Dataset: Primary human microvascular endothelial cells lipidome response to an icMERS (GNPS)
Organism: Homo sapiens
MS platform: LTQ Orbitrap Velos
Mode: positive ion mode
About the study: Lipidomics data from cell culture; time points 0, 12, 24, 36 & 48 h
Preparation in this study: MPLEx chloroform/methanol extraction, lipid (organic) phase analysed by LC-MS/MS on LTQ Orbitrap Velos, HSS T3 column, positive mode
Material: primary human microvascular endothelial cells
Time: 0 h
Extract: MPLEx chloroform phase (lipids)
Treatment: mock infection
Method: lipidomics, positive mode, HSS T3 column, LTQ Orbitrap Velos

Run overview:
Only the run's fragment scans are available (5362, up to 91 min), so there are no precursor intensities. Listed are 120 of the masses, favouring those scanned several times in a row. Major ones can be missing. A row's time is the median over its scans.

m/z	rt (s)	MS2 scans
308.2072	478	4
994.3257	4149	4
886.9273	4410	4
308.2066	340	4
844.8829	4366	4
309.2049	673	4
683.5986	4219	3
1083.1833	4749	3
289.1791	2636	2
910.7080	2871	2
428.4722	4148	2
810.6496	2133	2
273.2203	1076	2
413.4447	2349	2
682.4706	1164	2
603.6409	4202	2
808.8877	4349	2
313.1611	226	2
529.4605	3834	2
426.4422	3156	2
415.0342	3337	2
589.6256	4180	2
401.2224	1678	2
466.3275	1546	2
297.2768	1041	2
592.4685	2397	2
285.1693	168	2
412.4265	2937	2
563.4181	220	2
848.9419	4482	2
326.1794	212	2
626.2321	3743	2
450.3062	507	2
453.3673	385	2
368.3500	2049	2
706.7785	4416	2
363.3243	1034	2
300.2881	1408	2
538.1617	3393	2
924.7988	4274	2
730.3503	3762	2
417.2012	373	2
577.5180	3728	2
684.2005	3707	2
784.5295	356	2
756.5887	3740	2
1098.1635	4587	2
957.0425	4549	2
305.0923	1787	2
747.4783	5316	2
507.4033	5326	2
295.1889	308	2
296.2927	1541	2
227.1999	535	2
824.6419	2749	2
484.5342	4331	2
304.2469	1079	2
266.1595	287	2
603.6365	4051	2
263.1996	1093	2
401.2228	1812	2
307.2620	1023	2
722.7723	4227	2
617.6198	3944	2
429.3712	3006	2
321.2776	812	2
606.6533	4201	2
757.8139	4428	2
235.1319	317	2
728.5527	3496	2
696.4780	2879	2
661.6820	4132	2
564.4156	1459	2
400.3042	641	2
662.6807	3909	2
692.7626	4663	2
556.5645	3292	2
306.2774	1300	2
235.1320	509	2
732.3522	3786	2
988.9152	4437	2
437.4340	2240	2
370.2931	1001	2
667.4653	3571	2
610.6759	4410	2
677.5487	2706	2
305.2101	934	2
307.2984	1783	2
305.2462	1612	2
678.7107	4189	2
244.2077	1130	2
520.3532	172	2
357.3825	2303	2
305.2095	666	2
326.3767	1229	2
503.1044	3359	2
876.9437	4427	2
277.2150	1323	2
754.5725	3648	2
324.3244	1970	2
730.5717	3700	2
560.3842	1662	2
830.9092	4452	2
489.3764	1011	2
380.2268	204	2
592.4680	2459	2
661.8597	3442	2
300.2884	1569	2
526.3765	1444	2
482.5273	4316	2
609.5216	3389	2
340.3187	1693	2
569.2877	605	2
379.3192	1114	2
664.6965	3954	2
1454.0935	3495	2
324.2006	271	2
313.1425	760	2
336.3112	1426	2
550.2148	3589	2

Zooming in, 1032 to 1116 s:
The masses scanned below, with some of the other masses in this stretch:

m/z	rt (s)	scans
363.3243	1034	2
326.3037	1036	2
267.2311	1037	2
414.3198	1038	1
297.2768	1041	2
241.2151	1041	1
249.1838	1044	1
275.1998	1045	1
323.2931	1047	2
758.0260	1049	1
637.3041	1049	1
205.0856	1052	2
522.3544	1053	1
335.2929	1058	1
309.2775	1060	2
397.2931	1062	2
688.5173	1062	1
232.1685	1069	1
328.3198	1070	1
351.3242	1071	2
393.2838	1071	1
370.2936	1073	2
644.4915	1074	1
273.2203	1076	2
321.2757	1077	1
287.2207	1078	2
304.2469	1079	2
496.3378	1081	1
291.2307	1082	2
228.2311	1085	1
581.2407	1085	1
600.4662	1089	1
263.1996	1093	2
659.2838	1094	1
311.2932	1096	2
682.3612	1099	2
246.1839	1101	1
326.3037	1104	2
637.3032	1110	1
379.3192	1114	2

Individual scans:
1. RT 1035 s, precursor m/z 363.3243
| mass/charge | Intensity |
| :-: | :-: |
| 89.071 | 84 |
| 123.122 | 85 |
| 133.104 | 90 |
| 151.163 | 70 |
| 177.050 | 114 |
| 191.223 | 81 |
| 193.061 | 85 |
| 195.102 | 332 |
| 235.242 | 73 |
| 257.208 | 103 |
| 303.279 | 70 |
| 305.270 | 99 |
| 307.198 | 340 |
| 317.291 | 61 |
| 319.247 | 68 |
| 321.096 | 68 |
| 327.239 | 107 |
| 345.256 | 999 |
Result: Best ion formula, uncertain: C24H43O2+. This scan alone may not settle the call. Much of the strong signal is not assigned to this ion.

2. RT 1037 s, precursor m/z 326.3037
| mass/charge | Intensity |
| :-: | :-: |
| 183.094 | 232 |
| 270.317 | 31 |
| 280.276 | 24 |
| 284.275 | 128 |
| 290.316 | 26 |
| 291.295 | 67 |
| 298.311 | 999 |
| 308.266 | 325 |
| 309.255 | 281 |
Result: Best ion formula, uncertain: C20H40NO2+. Estimated probability 0.71.
Fragment ions:
298.311 C19H40NO+

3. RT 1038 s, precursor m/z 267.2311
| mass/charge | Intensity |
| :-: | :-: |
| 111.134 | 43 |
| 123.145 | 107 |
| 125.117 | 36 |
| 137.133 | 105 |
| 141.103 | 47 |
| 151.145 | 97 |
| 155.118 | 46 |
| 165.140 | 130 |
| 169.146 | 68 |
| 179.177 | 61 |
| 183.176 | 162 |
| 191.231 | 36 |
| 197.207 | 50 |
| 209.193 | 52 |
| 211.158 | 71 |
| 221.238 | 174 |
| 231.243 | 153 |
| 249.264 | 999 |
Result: The ion is C17H31O2+. This scan alone may not settle the call. Much of the strong signal is not assigned to this ion.

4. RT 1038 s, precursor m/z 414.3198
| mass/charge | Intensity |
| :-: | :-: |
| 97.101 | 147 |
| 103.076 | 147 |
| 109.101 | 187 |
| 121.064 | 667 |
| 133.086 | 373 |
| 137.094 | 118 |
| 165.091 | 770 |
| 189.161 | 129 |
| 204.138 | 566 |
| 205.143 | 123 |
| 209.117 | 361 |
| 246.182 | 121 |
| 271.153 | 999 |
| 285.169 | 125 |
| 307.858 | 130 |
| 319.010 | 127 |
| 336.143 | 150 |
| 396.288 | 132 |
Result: Best ion formula, uncertain: C23H44NO5+. Estimated probability 0.83.
Fragment ions:
97.101 C7H13+
103.076 C5H11O2+
109.101 C8H13+
121.064 C8H9O+
165.091 C10H13O2+
204.138 C13H18NO+
209.117 C12H17O3+
271.153 C14H23O5+
285.169 C15H25O5+
396.288 C23H40O5+•

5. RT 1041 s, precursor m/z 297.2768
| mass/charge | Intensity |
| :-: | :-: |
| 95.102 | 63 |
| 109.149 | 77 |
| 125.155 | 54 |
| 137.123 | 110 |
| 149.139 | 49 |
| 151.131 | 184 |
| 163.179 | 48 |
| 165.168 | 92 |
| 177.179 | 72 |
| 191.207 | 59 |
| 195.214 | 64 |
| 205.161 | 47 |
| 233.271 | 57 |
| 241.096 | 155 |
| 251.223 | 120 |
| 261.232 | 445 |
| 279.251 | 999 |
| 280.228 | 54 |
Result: The ion is C19H37O2+. This scan alone may not settle the call. Much of the strong signal is not assigned to this ion.

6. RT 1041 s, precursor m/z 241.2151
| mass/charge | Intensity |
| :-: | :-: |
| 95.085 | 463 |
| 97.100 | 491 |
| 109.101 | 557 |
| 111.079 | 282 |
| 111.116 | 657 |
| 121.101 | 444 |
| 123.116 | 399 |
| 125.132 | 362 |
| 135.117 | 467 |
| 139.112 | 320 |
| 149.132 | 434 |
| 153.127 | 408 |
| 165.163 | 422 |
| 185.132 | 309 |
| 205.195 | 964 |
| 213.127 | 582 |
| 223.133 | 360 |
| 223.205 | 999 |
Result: Ion C15H29O2+, likely [M+H]+ of C15H28O2; structure open. Estimated probability 0.94.
Fragment ions:
95.085 C7H11+
97.100 C7H13+
109.101 C8H13+
111.079 C7H11O+
111.116 C8H15+
121.101 C9H13+
123.116 C9H15+
125.132 C9H17+
139.112 C9H15O+
153.127 C10H17O+
165.163 C12H21+
205.195 C15H25+
223.205 C15H27O+

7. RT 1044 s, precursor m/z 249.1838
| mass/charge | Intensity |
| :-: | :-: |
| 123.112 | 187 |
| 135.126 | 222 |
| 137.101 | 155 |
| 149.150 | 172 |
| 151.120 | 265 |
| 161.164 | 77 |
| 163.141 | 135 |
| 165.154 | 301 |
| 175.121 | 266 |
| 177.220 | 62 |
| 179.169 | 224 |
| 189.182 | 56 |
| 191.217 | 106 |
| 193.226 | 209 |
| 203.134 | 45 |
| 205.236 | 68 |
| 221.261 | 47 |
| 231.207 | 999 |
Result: The ion is C16H25O2+. This scan alone may not settle the call. Much of the strong signal is not assigned to this ion.

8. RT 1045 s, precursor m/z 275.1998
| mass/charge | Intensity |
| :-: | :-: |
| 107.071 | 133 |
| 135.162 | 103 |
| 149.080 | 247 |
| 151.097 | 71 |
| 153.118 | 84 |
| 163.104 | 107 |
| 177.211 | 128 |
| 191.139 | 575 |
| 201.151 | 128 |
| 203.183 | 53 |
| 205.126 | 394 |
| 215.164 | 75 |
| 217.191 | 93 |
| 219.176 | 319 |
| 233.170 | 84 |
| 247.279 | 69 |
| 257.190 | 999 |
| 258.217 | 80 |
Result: [M+H]+ of C18H26O2; best candidate, uncertain: Nandrolone, CC12CCC3C4CCC(=O)C=C4CCC3C1CCC2O. Much of the strong signal is not assigned to this ion.

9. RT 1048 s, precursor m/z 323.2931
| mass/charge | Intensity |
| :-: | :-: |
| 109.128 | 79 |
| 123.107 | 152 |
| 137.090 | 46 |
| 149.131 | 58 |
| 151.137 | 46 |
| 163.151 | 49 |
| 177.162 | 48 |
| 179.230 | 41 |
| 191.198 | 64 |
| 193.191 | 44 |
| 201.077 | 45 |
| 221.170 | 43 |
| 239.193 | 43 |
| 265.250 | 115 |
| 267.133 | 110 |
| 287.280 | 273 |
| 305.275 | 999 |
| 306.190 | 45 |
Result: Best ion formula, uncertain: C21H39O2+. This scan alone may not settle the call. Much of the strong signal is not assigned to this ion.

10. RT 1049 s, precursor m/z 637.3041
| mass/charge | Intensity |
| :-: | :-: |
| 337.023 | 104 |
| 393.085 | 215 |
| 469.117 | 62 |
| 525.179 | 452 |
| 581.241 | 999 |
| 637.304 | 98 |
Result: Losses from the precursor: C4H8 to 581.241. Formula candidates: C29H49O15+ 0.76. If right, neutral C29H48O15, [M+H]+. Under C29H49O15+: fragments: 581.241 C25H41O15+, 525.179 C21H33O15+, 469.117 C17H25O15+, 393.085 C11H21O15+. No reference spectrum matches.

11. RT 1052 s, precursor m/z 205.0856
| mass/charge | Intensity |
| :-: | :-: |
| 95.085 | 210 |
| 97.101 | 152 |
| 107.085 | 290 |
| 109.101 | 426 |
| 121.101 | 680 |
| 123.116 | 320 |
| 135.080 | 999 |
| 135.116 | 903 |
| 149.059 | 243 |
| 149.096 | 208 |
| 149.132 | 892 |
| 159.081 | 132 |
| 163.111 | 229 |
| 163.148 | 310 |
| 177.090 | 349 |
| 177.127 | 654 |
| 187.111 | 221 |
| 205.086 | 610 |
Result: The ion is C12H13O3+.

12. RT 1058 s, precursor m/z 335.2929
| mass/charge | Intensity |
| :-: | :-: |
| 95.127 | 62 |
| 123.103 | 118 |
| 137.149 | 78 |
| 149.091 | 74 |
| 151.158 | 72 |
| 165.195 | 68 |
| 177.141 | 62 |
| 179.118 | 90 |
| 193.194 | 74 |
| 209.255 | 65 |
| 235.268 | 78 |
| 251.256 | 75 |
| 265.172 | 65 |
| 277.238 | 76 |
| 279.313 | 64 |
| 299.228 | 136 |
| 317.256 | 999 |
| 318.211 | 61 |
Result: The ion is C22H39O2+. This scan alone may not settle the call. Much of the strong signal is not assigned to this ion.

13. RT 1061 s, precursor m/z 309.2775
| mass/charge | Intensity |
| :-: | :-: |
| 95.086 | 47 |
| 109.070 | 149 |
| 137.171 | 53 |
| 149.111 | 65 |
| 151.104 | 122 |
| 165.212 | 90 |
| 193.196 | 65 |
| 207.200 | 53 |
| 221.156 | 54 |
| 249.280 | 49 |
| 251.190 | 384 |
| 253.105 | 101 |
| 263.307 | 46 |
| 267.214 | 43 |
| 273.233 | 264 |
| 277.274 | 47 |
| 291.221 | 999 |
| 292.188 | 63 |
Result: The ion is C20H37O2+. This scan alone may not settle the call. Much of the strong signal is not assigned to this ion.

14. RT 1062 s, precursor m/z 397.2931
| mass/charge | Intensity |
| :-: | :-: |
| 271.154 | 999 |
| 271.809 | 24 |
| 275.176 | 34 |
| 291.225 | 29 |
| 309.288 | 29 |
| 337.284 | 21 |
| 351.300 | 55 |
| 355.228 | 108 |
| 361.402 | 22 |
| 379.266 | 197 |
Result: Best ion formula, uncertain: C23H41O5+. This ion alone may not settle the call. Estimated probability 0.63.
Fragment ions:
271.154 C14H23O5+

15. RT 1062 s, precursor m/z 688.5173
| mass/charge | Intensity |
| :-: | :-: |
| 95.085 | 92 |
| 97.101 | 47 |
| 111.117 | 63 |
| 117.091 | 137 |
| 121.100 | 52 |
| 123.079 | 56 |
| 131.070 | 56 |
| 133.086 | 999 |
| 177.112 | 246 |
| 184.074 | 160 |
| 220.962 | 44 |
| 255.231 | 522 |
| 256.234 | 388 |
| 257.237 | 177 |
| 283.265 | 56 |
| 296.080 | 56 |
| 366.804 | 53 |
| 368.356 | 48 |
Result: Ion C34H74NO12+, likely [M+NH4]+ of C34H70O12; structure open. Estimated probability 0.77.
Possible structures for C34H70O12 [M+NH4]+ (probability):
CCCCCCCCCCCCOCCOCCOCCOCCOCCOCCOCCOCCOCCOCCOCCO: 16%
CCCCCCCCCOCCOCCOCCOCCOCCOCCOCCOCCOCCOCCOCCOCCC: 13%
CCCCCCCOCCOCCOCCOCCOCCOCCOCCOCCOCCOCCOCCOCCCCC: 8%
CCCCCCCCOCCOCCOCCOCCOCCOCCOCCOCCOCCOCCOCCOCCCC: 6%
CCCCCCOCCOCCOCCOCCOCCOCCOCCOCCOCCOCCOCCOCCCCCC: 6%
other: 51%
Fragment ions:
95.085 C7H11+
97.101 C7H13+
111.117 C8H15+
117.091 C6H13O2+
121.100 C9H13+
131.070 C6H11O3+
133.086 C6H13O3+
177.112 C8H17O4+
255.231 C16H31O2+

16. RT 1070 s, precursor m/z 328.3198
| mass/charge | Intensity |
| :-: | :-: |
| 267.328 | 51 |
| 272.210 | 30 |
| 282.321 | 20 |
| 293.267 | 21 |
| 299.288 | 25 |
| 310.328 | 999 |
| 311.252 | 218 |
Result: The ion is C20H42NO2+. This scan alone may not settle the call. Much of the strong signal is not assigned to this ion.

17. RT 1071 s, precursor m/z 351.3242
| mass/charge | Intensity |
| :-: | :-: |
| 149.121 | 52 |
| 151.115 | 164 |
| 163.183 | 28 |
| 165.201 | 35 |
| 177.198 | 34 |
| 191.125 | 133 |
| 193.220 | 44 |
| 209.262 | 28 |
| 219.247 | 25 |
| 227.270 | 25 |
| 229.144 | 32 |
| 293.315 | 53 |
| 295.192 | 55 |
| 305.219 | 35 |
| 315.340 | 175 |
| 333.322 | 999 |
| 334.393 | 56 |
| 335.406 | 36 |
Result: Best ion formula, uncertain: C23H43O2+. This scan alone may not settle the call. Much of the strong signal is not assigned to this ion.

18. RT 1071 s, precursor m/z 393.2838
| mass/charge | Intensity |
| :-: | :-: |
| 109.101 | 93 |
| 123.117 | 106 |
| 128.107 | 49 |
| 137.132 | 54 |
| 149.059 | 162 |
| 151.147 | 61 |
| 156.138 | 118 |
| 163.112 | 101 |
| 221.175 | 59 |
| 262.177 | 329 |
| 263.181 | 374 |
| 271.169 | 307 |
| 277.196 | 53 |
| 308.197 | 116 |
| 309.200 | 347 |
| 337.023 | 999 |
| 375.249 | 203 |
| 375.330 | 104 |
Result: Fragments with one fitting formula: 163.112 C11H15O+, 151.147 C11H19+, 137.132 C10H17+, 123.117 C9H15+, 109.101 C8H13+. No formula scored well. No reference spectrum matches.

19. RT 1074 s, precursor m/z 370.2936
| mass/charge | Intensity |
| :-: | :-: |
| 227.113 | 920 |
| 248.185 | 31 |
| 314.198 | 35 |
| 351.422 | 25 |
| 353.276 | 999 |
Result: The ion is C21H40NO4+. This scan alone may not settle the call. Much of the strong signal is not assigned to this ion.

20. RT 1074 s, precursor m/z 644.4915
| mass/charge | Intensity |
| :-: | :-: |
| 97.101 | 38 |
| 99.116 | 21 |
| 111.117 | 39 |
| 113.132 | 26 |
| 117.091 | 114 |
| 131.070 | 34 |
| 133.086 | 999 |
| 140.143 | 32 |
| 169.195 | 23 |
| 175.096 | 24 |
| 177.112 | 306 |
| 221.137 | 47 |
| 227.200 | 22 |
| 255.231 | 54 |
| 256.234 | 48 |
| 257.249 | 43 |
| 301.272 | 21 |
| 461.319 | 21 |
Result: Tentatively CCCCCCCCCCCCOCCOCCOCCOCCOCCOCCOCCOCCOCCOCCO or a related isomer (C32H66O11, [M+NH4]+). Estimated probability 0.69. Class: Organooxygen compounds.
Fragment ions:
117.091 C6H13O2+
133.086 C6H13O3+
177.112 C8H17O4+
221.137 C10H21O5+
255.231 C16H31O2+

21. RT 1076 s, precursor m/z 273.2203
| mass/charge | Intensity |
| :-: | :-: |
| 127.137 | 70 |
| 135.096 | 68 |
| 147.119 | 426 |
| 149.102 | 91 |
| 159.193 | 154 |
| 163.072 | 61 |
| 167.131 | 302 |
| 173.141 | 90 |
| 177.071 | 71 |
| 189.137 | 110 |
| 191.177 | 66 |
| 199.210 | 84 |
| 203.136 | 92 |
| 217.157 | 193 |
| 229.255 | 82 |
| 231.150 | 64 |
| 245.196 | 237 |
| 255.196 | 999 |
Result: The ion is C19H29O+. This scan alone may not settle the call. Much of the strong signal is not assigned to this ion.

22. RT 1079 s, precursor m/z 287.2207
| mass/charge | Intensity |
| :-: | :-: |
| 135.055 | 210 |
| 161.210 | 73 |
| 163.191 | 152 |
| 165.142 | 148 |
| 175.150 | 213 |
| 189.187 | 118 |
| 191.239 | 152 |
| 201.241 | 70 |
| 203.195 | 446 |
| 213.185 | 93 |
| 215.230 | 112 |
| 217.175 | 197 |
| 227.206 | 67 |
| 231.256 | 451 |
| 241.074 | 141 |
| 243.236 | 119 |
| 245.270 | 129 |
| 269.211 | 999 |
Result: The ion is C16H31O4+. Much of the strong signal is not assigned to this ion.

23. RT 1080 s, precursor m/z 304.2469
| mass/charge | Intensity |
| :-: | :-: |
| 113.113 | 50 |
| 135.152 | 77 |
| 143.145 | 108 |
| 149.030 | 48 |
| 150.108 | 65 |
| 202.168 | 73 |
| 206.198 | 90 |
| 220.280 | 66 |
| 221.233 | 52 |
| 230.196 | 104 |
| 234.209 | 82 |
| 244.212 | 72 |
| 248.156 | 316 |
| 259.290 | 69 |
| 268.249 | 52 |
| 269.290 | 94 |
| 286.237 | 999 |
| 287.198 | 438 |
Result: Best ion formula, uncertain: C16H34NO4+. Estimated probability 0.81.
Fragment ions:
286.237 C16H32NO3+

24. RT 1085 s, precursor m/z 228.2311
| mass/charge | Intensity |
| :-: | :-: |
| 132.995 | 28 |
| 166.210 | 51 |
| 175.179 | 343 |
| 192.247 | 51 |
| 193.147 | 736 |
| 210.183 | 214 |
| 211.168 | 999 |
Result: Best ion formula, uncertain: C14H30NO+. This scan alone may not settle the call. Much of the strong signal is not assigned to this ion.

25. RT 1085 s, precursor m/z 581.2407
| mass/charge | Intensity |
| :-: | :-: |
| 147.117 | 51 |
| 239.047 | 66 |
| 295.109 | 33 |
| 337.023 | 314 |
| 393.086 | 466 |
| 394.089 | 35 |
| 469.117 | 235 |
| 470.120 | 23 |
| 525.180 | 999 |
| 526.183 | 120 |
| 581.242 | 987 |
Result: Losses from the precursor: C4H8 to 525.180. Fragments with one fitting formula: 147.117 C11H15+. No formula scored well. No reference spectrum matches.

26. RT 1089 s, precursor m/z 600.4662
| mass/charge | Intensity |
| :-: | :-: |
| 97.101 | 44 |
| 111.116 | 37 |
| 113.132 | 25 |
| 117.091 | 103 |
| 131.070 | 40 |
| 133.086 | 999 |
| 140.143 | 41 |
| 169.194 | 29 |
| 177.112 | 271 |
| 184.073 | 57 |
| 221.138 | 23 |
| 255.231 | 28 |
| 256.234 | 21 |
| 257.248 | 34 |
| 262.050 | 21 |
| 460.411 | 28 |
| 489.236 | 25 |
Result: [M+NH4]+ of C30H62O10; probably Polidocanol, CCCCCCCCCCCCOCCOCCOCCOCCOCCOCCOCCOCCOCCO or a near isomer. Estimated probability 0.90. Class: Organooxygen compounds.
Fragment ions:
97.101 C7H13+
117.091 C6H13O2+
133.086 C6H13O3+
177.112 C8H17O4+

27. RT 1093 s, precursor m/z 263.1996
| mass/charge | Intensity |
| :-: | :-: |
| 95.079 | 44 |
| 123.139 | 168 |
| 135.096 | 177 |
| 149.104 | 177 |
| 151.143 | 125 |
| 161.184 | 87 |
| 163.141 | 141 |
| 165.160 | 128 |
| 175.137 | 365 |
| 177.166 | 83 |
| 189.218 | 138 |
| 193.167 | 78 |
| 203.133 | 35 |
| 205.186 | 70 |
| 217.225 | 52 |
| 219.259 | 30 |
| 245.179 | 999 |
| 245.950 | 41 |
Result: The ion is C17H27O2+. This scan alone may not settle the call. Much of the strong signal is not assigned to this ion.

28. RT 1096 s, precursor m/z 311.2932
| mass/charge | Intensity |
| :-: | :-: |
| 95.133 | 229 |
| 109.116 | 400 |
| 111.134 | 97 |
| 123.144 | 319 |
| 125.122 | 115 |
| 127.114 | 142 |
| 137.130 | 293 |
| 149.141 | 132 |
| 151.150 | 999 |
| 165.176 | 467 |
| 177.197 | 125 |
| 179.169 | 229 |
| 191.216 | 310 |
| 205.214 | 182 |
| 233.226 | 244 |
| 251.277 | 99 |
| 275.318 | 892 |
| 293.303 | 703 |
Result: Best ion formula, uncertain: C20H39O2+. Much of the strong signal is not assigned to this ion.

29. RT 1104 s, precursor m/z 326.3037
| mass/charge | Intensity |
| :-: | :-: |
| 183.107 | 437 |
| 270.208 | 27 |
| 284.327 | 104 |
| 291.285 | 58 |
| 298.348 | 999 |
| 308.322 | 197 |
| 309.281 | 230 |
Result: Best ion formula, uncertain: C20H40NO2+. Much of the strong signal is not assigned to this ion.

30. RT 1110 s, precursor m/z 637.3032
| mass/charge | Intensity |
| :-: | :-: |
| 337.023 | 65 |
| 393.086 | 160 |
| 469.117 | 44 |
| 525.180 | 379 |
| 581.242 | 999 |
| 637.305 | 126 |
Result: Losses from the precursor: C4H8 to 581.242. Formula candidates: C27H50NaO15+ 0.45. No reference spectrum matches.

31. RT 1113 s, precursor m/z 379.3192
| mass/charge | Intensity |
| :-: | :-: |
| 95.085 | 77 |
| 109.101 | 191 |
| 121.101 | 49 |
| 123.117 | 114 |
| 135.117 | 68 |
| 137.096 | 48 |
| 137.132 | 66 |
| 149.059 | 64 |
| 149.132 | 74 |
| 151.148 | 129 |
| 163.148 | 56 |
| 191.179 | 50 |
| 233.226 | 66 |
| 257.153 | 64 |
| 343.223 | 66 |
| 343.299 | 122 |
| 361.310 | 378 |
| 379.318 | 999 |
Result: The ion is C24H43O3+. Estimated probability 0.98.
Fragment ions:
95.085 C7H11+
109.101 C8H13+
121.101 C9H13+
123.117 C9H15+
135.117 C10H15+
137.096 C9H13O+
137.132 C10H17+
149.059 C9H9O2+
149.132 C11H17+
151.148 C11H19+
163.148 C12H19+
191.179 C14H23+
233.226 C17H29+
343.299 C24H39O+
361.310 C24H41O2+
379.318 precursor

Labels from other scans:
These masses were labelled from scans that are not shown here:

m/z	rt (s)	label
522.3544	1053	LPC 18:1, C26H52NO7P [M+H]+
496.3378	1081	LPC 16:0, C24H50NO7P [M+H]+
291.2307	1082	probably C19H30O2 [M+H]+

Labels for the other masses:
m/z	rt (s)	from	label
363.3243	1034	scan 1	tentatively C24H43O2+ (the spectrum may be mixed)
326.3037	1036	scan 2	tentatively C20H40NO2+
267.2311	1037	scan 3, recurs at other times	probably C17H31O2+ (the spectrum may be mixed) (perhaps background, or a peak's tail)
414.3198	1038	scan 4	tentatively C23H44NO5+, in a PEG-type series, so probably a contaminant
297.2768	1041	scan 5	probably C19H37O2+ (the spectrum may be mixed)
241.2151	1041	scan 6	probably C15H28O2 [M+H]+
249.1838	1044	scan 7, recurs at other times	probably C16H25O2+ (the spectrum may be mixed) (perhaps background, or a peak's tail)
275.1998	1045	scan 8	tentatively Nandrolone, C18H26O2 [M+H]+ (the spectrum may be mixed)
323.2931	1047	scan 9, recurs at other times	tentatively C21H39O2+ (the spectrum may be mixed) (perhaps background, or a peak's tail)
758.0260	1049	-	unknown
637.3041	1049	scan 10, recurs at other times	unknown (perhaps background, or a peak's tail)
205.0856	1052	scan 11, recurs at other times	probably C12H13O3+ (perhaps background, or a peak's tail)
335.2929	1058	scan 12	probably C22H39O2+ (the spectrum may be mixed)
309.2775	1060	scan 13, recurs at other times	probably C20H37O2+ (the spectrum may be mixed) (perhaps background, or a peak's tail)
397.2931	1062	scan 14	tentatively C23H41O5+
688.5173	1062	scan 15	probably C34H70O12 [M+NH4]+
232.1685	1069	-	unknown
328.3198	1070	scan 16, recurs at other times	probably C20H42NO2+ (the spectrum may be mixed) (perhaps background, or a peak's tail)
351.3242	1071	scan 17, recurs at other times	tentatively C23H43O2+ (the spectrum may be mixed) (perhaps background, or a peak's tail)
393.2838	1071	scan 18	unknown
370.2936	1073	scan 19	probably C21H40NO4+ (the spectrum may be mixed), in a PEG-type series, so probably a contaminant
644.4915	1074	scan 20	tentatively CCCCCCCCCCCCOCCOCCOCCOCCOCCOCCOCCOCCOCCOCCO or an isomer, C32H66O11 [M+NH4]+, usually a lab contaminant
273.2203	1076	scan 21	probably C19H29O+ (the spectrum may be mixed)
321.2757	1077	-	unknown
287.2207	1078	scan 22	probably C16H31O4+ (the spectrum may be mixed)
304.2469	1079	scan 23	tentatively C16H34NO4+
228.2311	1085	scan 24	tentatively C14H30NO+ (the spectrum may be mixed)
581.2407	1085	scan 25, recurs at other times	unknown (perhaps background, or a peak's tail)
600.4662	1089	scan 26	likely Polidocanol or an isomer, C30H62O10 [M+NH4]+, usually a lab contaminant
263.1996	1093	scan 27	probably C17H27O2+ (the spectrum may be mixed)
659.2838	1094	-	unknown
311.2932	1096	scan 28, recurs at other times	tentatively C20H39O2+ (the spectrum may be mixed) (perhaps background, or a peak's tail)
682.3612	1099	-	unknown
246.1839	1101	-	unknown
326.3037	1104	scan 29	tentatively C20H40NO2+ (the spectrum may be mixed)
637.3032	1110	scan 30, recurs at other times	unknown (perhaps background, or a peak's tail)
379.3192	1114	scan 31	C24H43O3+